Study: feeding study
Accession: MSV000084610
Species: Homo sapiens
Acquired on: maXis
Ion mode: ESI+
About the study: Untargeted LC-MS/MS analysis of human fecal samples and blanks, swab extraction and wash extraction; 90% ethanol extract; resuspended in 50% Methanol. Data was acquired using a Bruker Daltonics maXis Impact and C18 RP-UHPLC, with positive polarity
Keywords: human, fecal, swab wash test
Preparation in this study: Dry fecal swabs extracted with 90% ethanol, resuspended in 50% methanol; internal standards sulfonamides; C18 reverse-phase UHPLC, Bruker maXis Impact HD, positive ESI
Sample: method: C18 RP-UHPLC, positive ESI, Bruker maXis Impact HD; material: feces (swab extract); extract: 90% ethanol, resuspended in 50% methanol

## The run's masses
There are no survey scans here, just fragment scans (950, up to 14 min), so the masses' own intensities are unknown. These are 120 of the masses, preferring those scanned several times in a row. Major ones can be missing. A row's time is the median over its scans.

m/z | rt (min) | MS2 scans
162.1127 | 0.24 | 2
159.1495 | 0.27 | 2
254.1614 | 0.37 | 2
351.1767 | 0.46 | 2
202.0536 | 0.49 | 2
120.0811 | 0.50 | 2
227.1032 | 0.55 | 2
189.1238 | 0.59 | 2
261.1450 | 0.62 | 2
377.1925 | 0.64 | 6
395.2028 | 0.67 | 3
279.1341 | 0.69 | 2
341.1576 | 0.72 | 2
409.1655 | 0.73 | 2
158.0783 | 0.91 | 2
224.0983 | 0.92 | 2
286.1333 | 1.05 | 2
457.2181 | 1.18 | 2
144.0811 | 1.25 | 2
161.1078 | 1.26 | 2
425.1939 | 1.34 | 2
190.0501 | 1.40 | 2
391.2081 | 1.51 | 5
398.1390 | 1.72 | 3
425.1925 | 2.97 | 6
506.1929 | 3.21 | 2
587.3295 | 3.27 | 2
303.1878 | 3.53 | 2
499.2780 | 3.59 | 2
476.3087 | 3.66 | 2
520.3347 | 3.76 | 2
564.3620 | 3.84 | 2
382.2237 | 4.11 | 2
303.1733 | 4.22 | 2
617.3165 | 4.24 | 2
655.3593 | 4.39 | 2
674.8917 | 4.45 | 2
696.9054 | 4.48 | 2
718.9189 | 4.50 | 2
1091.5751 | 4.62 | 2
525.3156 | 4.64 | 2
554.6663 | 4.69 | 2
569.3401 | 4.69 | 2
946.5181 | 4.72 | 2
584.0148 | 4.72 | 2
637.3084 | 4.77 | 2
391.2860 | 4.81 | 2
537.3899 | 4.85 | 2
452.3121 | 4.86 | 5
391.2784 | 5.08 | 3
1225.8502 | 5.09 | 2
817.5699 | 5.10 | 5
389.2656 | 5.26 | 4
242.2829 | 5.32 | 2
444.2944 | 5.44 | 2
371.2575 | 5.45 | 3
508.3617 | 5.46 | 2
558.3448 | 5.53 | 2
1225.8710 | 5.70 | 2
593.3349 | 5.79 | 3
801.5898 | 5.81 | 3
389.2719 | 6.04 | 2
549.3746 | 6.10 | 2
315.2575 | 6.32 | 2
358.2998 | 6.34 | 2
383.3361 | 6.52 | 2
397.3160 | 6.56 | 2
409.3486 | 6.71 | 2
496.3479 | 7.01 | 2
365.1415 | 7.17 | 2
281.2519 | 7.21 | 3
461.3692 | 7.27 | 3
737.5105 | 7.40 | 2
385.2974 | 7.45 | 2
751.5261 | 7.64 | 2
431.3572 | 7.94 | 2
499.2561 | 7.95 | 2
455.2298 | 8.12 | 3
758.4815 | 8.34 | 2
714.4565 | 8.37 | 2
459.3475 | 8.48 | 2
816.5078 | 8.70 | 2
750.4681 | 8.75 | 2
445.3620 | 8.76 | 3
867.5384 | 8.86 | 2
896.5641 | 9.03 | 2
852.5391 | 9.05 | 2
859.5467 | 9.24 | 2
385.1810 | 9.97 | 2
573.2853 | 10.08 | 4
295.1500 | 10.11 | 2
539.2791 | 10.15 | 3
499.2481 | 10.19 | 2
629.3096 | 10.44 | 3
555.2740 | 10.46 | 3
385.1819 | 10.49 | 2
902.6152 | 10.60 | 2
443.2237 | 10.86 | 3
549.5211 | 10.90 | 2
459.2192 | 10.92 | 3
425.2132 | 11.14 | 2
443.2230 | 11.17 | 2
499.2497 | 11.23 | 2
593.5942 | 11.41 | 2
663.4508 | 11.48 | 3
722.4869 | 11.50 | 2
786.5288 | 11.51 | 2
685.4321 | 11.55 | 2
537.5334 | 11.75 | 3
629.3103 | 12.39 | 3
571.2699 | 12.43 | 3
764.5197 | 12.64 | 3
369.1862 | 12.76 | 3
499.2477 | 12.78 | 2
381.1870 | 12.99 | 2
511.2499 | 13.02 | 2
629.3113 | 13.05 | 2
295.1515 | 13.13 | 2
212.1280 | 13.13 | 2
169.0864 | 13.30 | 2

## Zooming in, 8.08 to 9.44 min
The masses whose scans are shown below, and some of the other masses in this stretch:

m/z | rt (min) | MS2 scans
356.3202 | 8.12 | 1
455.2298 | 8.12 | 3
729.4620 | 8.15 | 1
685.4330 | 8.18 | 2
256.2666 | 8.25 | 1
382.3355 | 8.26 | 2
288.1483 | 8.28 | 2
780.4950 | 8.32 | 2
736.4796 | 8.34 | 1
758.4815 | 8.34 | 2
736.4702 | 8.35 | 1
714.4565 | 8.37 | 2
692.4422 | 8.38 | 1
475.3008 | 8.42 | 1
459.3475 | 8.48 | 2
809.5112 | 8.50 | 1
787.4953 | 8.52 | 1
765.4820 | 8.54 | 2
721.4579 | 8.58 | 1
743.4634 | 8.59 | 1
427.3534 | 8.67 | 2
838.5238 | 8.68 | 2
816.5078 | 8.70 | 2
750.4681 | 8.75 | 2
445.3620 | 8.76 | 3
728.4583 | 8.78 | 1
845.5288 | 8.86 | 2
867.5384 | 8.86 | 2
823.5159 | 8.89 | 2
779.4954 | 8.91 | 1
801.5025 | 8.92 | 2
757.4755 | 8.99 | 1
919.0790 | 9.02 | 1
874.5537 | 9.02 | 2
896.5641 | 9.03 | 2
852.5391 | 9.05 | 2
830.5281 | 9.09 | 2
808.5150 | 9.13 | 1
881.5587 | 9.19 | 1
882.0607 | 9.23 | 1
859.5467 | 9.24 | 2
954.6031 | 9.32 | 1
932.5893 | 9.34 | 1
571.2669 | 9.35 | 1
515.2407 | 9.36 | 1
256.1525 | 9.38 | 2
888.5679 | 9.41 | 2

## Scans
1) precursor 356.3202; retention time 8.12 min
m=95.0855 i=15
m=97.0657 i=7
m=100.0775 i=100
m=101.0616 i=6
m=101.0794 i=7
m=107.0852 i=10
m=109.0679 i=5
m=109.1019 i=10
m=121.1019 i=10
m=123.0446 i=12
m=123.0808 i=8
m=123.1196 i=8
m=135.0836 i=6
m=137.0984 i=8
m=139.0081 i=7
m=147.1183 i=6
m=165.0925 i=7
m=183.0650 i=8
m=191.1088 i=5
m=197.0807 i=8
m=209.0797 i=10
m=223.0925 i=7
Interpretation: Small ions: 147.1183 C11H15+, 121.1019 C9H13+, 109.1019 C8H13+, 100.0775 C5H10NO+. No formula scored well. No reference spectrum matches.

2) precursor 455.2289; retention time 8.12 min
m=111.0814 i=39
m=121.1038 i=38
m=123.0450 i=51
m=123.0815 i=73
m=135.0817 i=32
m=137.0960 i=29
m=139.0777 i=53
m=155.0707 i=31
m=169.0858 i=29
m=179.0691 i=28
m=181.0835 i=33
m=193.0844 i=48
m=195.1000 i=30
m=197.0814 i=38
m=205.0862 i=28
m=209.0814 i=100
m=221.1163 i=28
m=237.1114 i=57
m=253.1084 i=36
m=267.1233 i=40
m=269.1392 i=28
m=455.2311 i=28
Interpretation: C21H36NaO9+; most likely C21H36O9 as [M+Na]+. No structure assigned. This scan alone may not settle the call.
Annotated peaks: 455.2311 C21H36NaO9+ (precursor); 253.1084 C13H17O5+; 209.0814 C11H13O4+; 205.0862 C12H13O3+; 197.0814 C10H13O4+; 195.1000 C9H16NaO3+; 193.0844 C9H14NaO3+; 181.0835 C8H14NaO3+; 179.0691 C8H12NaO3+; 169.0858 C9H13O3+; 155.0707 C8H11O3+; 137.0960 C9H13O+; 135.0817 C9H11O+; 123.0450 C7H7O2+; 111.0814 C7H11O+

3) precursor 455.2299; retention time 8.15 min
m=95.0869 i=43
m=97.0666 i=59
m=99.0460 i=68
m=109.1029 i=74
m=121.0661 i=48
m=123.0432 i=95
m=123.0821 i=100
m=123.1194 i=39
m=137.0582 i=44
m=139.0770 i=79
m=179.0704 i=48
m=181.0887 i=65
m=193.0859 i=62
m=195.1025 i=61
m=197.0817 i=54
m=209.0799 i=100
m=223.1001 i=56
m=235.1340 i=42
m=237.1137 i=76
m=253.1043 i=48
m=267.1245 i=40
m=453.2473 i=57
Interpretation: C21H36NaO9+; most likely C21H36O9 as [M+Na]+. No structure assigned. This scan alone may not settle the call.
Annotated peaks: 267.1245 C14H19O5+; 253.1043 C11H18NaO5+; 237.1137 C13H17O4+; 235.1340 C14H19O3+; 197.0817 C10H13O4+; 195.1025 C11H15O3+; 179.0704 C10H11O3+; 139.0770 C8H11O2+; 121.0661 C8H9O+; 109.1029 C8H13+; 97.0666 C6H9O+; 95.0869 C7H11+

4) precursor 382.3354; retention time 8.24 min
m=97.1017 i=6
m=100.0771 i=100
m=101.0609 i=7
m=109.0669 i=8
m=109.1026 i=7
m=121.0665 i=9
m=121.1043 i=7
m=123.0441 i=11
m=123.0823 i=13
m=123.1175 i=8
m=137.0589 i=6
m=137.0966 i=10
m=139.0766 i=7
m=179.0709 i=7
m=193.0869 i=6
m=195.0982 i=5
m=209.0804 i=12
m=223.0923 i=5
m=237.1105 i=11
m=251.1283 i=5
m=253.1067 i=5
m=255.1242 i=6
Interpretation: Small ions: 123.1175 C9H15+, 109.1026 C8H13+, 100.0771 C5H10NO+, 97.1017 C7H13+. Candidate ion formulas, none certain: C23H44NO3+ 0.35. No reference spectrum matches.

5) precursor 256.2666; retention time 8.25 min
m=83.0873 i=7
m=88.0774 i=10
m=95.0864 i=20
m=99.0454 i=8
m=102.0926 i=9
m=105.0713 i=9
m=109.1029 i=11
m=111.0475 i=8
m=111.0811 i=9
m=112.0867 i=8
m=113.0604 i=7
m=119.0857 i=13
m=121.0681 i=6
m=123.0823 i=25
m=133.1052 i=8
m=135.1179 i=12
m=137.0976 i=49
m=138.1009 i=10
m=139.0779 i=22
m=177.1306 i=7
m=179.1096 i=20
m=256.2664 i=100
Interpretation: Best ion formula, uncertain: C16H34NO+. This scan alone may not settle the call.

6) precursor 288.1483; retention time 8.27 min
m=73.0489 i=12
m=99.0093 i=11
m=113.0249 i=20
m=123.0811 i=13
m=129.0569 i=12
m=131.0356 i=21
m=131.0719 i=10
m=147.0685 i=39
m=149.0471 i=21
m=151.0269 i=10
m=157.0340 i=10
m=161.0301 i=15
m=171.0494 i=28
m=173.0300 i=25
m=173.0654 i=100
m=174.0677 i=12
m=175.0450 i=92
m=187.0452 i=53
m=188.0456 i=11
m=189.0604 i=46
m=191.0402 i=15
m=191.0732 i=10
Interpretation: Small ions: 113.0249 C5H5O3+, 99.0093 C4H3O3+. No formula scored well. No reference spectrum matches.

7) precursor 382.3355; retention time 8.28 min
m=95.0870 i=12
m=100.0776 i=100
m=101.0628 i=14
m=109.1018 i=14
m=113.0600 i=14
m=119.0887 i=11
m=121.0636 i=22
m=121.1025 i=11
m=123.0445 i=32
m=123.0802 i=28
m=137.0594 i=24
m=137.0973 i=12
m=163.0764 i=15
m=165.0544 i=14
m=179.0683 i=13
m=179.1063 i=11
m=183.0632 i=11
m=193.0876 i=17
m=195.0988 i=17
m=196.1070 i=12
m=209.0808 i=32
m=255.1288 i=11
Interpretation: Small ions: 121.1025 C9H13+, 109.1018 C8H13+, 95.0870 C7H11+. No formula scored well. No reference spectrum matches.

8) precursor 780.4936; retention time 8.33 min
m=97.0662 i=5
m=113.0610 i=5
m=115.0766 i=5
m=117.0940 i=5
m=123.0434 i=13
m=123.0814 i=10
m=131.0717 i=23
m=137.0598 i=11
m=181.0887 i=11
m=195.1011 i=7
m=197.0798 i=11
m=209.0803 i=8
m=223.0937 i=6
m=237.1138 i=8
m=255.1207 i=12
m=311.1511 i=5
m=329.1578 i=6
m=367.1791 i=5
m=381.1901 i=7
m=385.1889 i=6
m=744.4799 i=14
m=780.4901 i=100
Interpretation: Small ions: 113.0610 C6H9O2+, 97.0662 C6H9O+. No formula scored well. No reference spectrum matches.

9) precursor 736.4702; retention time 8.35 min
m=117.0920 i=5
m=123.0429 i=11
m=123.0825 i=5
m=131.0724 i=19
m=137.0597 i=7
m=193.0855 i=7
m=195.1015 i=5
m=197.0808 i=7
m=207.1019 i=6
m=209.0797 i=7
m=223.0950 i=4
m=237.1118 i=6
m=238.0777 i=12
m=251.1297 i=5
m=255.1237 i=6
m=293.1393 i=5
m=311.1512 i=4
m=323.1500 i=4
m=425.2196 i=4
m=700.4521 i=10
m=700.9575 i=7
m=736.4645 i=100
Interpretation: Mass differences fit 2 H2O to 700.4521. No formula scored well. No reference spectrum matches.

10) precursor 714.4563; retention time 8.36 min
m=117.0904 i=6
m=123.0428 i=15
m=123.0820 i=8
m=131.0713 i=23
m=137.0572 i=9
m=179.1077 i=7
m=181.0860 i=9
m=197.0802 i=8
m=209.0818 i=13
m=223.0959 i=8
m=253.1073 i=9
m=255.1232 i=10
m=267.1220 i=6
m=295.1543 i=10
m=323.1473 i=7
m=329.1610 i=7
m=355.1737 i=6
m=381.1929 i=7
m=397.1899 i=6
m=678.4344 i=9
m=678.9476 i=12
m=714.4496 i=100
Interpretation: Mass differences fit 2 H2O to 678.4344. No formula scored well. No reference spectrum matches.

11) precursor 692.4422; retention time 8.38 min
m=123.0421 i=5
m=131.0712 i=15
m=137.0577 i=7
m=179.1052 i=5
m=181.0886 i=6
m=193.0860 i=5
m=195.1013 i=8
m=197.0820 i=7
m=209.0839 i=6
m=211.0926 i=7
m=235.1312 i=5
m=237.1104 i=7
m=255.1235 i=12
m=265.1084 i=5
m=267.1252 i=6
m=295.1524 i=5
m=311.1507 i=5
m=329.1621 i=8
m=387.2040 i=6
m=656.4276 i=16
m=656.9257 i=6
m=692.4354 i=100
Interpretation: No formula scored well. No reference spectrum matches.

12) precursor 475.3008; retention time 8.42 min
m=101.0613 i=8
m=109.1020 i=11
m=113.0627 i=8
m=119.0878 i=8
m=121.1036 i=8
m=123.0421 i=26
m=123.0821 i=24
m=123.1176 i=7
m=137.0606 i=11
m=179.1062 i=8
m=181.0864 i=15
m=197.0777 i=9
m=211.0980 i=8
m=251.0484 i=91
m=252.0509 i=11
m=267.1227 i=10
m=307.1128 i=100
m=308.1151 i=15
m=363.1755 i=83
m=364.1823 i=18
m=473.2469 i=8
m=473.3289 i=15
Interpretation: C28H44O4P+; most likely C28H43O4P as [M+H]+. No structure assigned. This scan alone may not settle the call.
Ranked candidates for C28H43O4P [M+H]+: bis(2,4-ditert-butylphenyl) hydrogen phosphate, CC(C)(C)c1ccc(OP(=O)(O)Oc2ccc(C(C)(C)C)cc2C(C)(C)C)c(C(C)(C)C)c1: 36%; bis(2,6-ditert-butylphenyl) hydrogen phosphate, CC(C)(C)c1cccc(C(C)(C)C)c1OP(=O)(O)Oc1c(C(C)(C)C)cccc1C(C)(C)C: 5%; bis(4-tert-butylphenyl) 2-ethylhexyl phosphate, CCCCC(CC)COP(=O)(Oc1ccc(C(C)(C)C)cc1)Oc1ccc(C(C)(C)C)cc1: 3%; CC(C)(C)CC(C)(C)c1ccc(OP(=O)(O)Oc2ccc(C(C)(C)CC(C)(C)C)cc2)cc1: 3%; none of these: 53%
Annotated peaks: 363.1755 C20H28O4P+ (loss of C8H16); 307.1128 C16H20O4P+ (loss of C12H24); 123.1176 C9H15+; 109.1020 C8H13+

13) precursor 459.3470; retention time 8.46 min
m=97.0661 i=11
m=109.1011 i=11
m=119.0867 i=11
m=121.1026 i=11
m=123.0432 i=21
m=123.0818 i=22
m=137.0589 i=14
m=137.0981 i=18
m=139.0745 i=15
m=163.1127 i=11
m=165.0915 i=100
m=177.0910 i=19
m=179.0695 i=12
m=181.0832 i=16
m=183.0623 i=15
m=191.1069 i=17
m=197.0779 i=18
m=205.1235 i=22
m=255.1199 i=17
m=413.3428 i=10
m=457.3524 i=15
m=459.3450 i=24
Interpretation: Best ion formula, uncertain: C29H47O4+.
Ranked candidates for C29H46O4 [M+H]+: Cc1c(C)c2c(c(C=O)c1O)CCC(C)(C(=O)CCC(C)CCCC(C)CCCC(C)C)O2: 15%; CC(=CCCC(C)CCCC(C)CCCC1(C)CCc2c(C)c(O)c(C)c(C)c2O1)C(=O)O (in silico): 4%; none of these: 81%
Annotated peaks: 459.3450 C29H47O4+ (precursor); 413.3428 C28H45O2+ (loss of CH2O2); 205.1235 C13H17O2+; 191.1069 C12H15O2+; 179.0695 C10H11O3+; 177.0910 C11H13O2+; 165.0915 C10H13O2+; 163.1127 C11H15O+; 139.0745 C8H11O2+; 123.0432 C7H7O2+; 121.1026 C9H13+; 119.0867 C9H11+; 109.1011 C8H13+; 97.0661 C6H9O+

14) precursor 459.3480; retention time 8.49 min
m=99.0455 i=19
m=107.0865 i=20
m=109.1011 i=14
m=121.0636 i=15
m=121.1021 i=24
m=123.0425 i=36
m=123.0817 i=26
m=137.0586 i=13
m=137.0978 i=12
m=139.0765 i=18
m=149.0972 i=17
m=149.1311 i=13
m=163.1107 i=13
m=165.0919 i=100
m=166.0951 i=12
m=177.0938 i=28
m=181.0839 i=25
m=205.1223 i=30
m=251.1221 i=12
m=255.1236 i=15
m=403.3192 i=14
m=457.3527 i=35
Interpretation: Best ion formula, uncertain: C29H47O4+.
Annotated peaks: 403.3192 C26H43O3+ (loss of C3H4O); 205.1223 C13H17O2+; 165.0919 C10H13O2+; 149.0972 C10H13O+; 139.0765 C8H11O2+; 137.0978 C9H13O+; 121.1021 C9H13+; 109.1011 C8H13+; 107.0865 C8H11+; 99.0455 C5H7O2+

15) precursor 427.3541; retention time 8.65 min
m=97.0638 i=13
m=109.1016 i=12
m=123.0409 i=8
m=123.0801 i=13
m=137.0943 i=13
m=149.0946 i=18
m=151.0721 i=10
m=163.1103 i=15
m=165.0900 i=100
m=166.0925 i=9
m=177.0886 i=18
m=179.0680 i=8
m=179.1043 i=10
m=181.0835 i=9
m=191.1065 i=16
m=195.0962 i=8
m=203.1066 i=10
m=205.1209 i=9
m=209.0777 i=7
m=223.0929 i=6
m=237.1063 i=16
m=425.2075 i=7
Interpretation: Best ion formula, uncertain: C29H47O2+. This scan alone may not settle the call.

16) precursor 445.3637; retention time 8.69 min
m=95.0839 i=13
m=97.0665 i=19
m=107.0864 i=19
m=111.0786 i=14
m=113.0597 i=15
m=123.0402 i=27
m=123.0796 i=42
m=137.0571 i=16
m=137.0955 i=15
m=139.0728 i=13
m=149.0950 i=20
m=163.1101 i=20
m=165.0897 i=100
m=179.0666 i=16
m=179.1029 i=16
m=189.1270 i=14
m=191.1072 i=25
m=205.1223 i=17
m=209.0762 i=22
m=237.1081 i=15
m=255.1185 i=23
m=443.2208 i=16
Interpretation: Small ions: 107.0864 C8H11+, 97.0665 C6H9O+. No formula scored well. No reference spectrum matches.

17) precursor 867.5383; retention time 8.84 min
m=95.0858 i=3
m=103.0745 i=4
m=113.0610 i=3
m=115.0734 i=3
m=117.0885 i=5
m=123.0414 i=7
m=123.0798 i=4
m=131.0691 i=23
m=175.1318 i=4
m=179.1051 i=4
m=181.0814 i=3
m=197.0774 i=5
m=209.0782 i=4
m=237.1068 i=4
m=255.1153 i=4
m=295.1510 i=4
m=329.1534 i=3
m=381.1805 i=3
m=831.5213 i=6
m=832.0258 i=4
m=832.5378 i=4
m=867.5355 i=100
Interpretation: Mass differences fit 2 H2O to 831.5213. Small ions: 95.0858 C7H11+. No formula scored well. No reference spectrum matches.

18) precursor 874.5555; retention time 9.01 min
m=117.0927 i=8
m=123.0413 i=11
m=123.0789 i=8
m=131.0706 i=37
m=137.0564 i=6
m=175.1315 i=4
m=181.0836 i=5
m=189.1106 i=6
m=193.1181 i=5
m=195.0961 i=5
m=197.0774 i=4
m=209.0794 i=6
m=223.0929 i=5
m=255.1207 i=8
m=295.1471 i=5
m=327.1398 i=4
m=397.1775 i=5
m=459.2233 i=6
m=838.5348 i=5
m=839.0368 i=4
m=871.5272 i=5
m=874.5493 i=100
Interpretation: Mass differences fit 2 H2O to 838.5348. Small ions: 117.0927 C6H13O2+. No formula scored well. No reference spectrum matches.

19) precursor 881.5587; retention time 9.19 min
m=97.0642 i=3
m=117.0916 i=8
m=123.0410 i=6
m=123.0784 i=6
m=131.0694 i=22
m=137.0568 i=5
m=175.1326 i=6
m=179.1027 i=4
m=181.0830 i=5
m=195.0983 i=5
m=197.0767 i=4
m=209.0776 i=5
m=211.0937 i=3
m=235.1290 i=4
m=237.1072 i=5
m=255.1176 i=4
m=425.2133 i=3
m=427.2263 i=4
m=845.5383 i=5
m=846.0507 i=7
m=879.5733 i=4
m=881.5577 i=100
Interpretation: Mass differences fit 2 H2O to 845.5383. No formula scored well. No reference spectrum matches.

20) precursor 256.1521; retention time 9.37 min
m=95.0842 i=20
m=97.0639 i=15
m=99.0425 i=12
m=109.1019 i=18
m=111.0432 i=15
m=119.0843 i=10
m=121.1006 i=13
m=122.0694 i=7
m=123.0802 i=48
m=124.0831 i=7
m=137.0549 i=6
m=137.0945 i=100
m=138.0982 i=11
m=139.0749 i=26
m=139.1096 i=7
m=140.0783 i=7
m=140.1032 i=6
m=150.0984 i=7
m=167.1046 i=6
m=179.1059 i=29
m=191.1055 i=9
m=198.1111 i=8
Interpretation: No formula scored well. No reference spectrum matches.

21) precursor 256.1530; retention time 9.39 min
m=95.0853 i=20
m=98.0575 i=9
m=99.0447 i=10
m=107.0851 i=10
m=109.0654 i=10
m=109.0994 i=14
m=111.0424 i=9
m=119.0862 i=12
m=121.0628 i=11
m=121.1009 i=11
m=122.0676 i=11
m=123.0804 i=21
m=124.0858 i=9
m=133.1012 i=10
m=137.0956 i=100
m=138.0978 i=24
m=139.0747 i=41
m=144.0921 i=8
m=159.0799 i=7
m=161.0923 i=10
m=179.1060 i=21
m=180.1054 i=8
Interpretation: The ion is C13H22NO4+.
Annotated peaks: 179.1060 C11H15O2+ (loss of C2H7NO2); 159.0799 C11H11O+; 139.0747 C8H11O2+ (loss of C5H11NO2); 137.0956 C9H13O+ (loss of C4H9NO3); 133.1012 C10H13+ (loss of C3H9NO4); 121.1009 C9H13+ (loss of C4H9NO4); 119.0862 C9H11+ (loss of C4H11NO4); 109.0654 C7H9O+ (loss of C6H13NO3); 107.0851 C8H11+ (loss of C5H11NO4); 99.0447 C5H7O2+ (loss of C8H15NO2); 95.0853 C7H11+ (loss of C6H11NO4)

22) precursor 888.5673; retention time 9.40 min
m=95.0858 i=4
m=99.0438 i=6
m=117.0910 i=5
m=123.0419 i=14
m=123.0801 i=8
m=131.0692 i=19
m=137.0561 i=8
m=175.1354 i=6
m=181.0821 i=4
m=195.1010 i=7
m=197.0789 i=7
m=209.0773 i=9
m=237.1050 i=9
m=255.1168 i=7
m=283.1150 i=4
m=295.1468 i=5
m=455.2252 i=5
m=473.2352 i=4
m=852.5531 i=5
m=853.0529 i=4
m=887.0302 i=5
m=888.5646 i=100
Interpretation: Mass differences fit 2 H2O to 852.5531. Small ions: 95.0858 C7H11+. No formula scored well. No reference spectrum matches.

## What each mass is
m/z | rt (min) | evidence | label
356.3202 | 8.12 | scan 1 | no label
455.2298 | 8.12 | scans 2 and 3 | probably C21H36O9 [M+Na]+
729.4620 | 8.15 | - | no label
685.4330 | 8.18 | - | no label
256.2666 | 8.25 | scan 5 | tentatively C16H34NO+
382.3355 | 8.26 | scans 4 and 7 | no label
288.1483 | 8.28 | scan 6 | no label
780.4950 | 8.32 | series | probably an ethoxylated polymer, one of a series with steps of C2H4O
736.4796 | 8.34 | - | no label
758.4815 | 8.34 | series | probably an ethoxylated polymer, one of a series with steps of C2H4O
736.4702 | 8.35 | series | probably an ethoxylated polymer, one of a series with steps of C2H4O
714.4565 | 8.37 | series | probably an ethoxylated polymer, one of a series with steps of C2H4O
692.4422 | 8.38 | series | probably an ethoxylated polymer, one of a series with steps of C2H4O
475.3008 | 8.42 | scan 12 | probably C28H43O4P [M+H]+
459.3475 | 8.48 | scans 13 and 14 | tentatively C29H47O4+
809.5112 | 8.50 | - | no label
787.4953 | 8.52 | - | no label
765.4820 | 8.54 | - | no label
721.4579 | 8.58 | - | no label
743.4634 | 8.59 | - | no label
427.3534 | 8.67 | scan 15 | tentatively C29H47O2+
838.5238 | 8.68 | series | probably an ethoxylated polymer, one of a series with steps of C2H4O
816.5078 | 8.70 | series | probably an ethoxylated polymer, one of a series with steps of C2H4O
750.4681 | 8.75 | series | probably an ethoxylated polymer, one of a series with steps of C2H4O
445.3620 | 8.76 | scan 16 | no label
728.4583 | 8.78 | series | probably an ethoxylated polymer, one of a series with steps of C2H4O
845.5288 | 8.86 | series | probably an ethoxylated polymer, one of a series with steps of C2H4O
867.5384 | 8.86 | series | probably an ethoxylated polymer, one of a series with steps of C2H4O
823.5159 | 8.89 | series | probably an ethoxylated polymer, one of a series with steps of C2H4O
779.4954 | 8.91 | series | probably an ethoxylated polymer, one of a series with steps of C2H4O
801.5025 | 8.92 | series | probably an ethoxylated polymer, one of a series with steps of C2H4O
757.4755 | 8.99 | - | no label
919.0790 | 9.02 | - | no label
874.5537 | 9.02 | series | probably an ethoxylated polymer, one of a series with steps of C2H4O
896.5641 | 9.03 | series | probably an ethoxylated polymer, one of a series with steps of C2H4O
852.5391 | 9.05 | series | probably an ethoxylated polymer, one of a series with steps of C2H4O
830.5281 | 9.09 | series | probably an ethoxylated polymer, one of a series with steps of C2H4O
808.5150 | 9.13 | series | probably an ethoxylated polymer, one of a series with steps of C2H4O
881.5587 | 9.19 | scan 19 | no label
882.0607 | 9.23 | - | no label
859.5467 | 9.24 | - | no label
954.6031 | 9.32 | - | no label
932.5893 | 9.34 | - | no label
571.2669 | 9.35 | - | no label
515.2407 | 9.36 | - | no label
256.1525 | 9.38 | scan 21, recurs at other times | C13H22NO4+ (perhaps background, or a peak's tail)
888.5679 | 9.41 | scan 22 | no label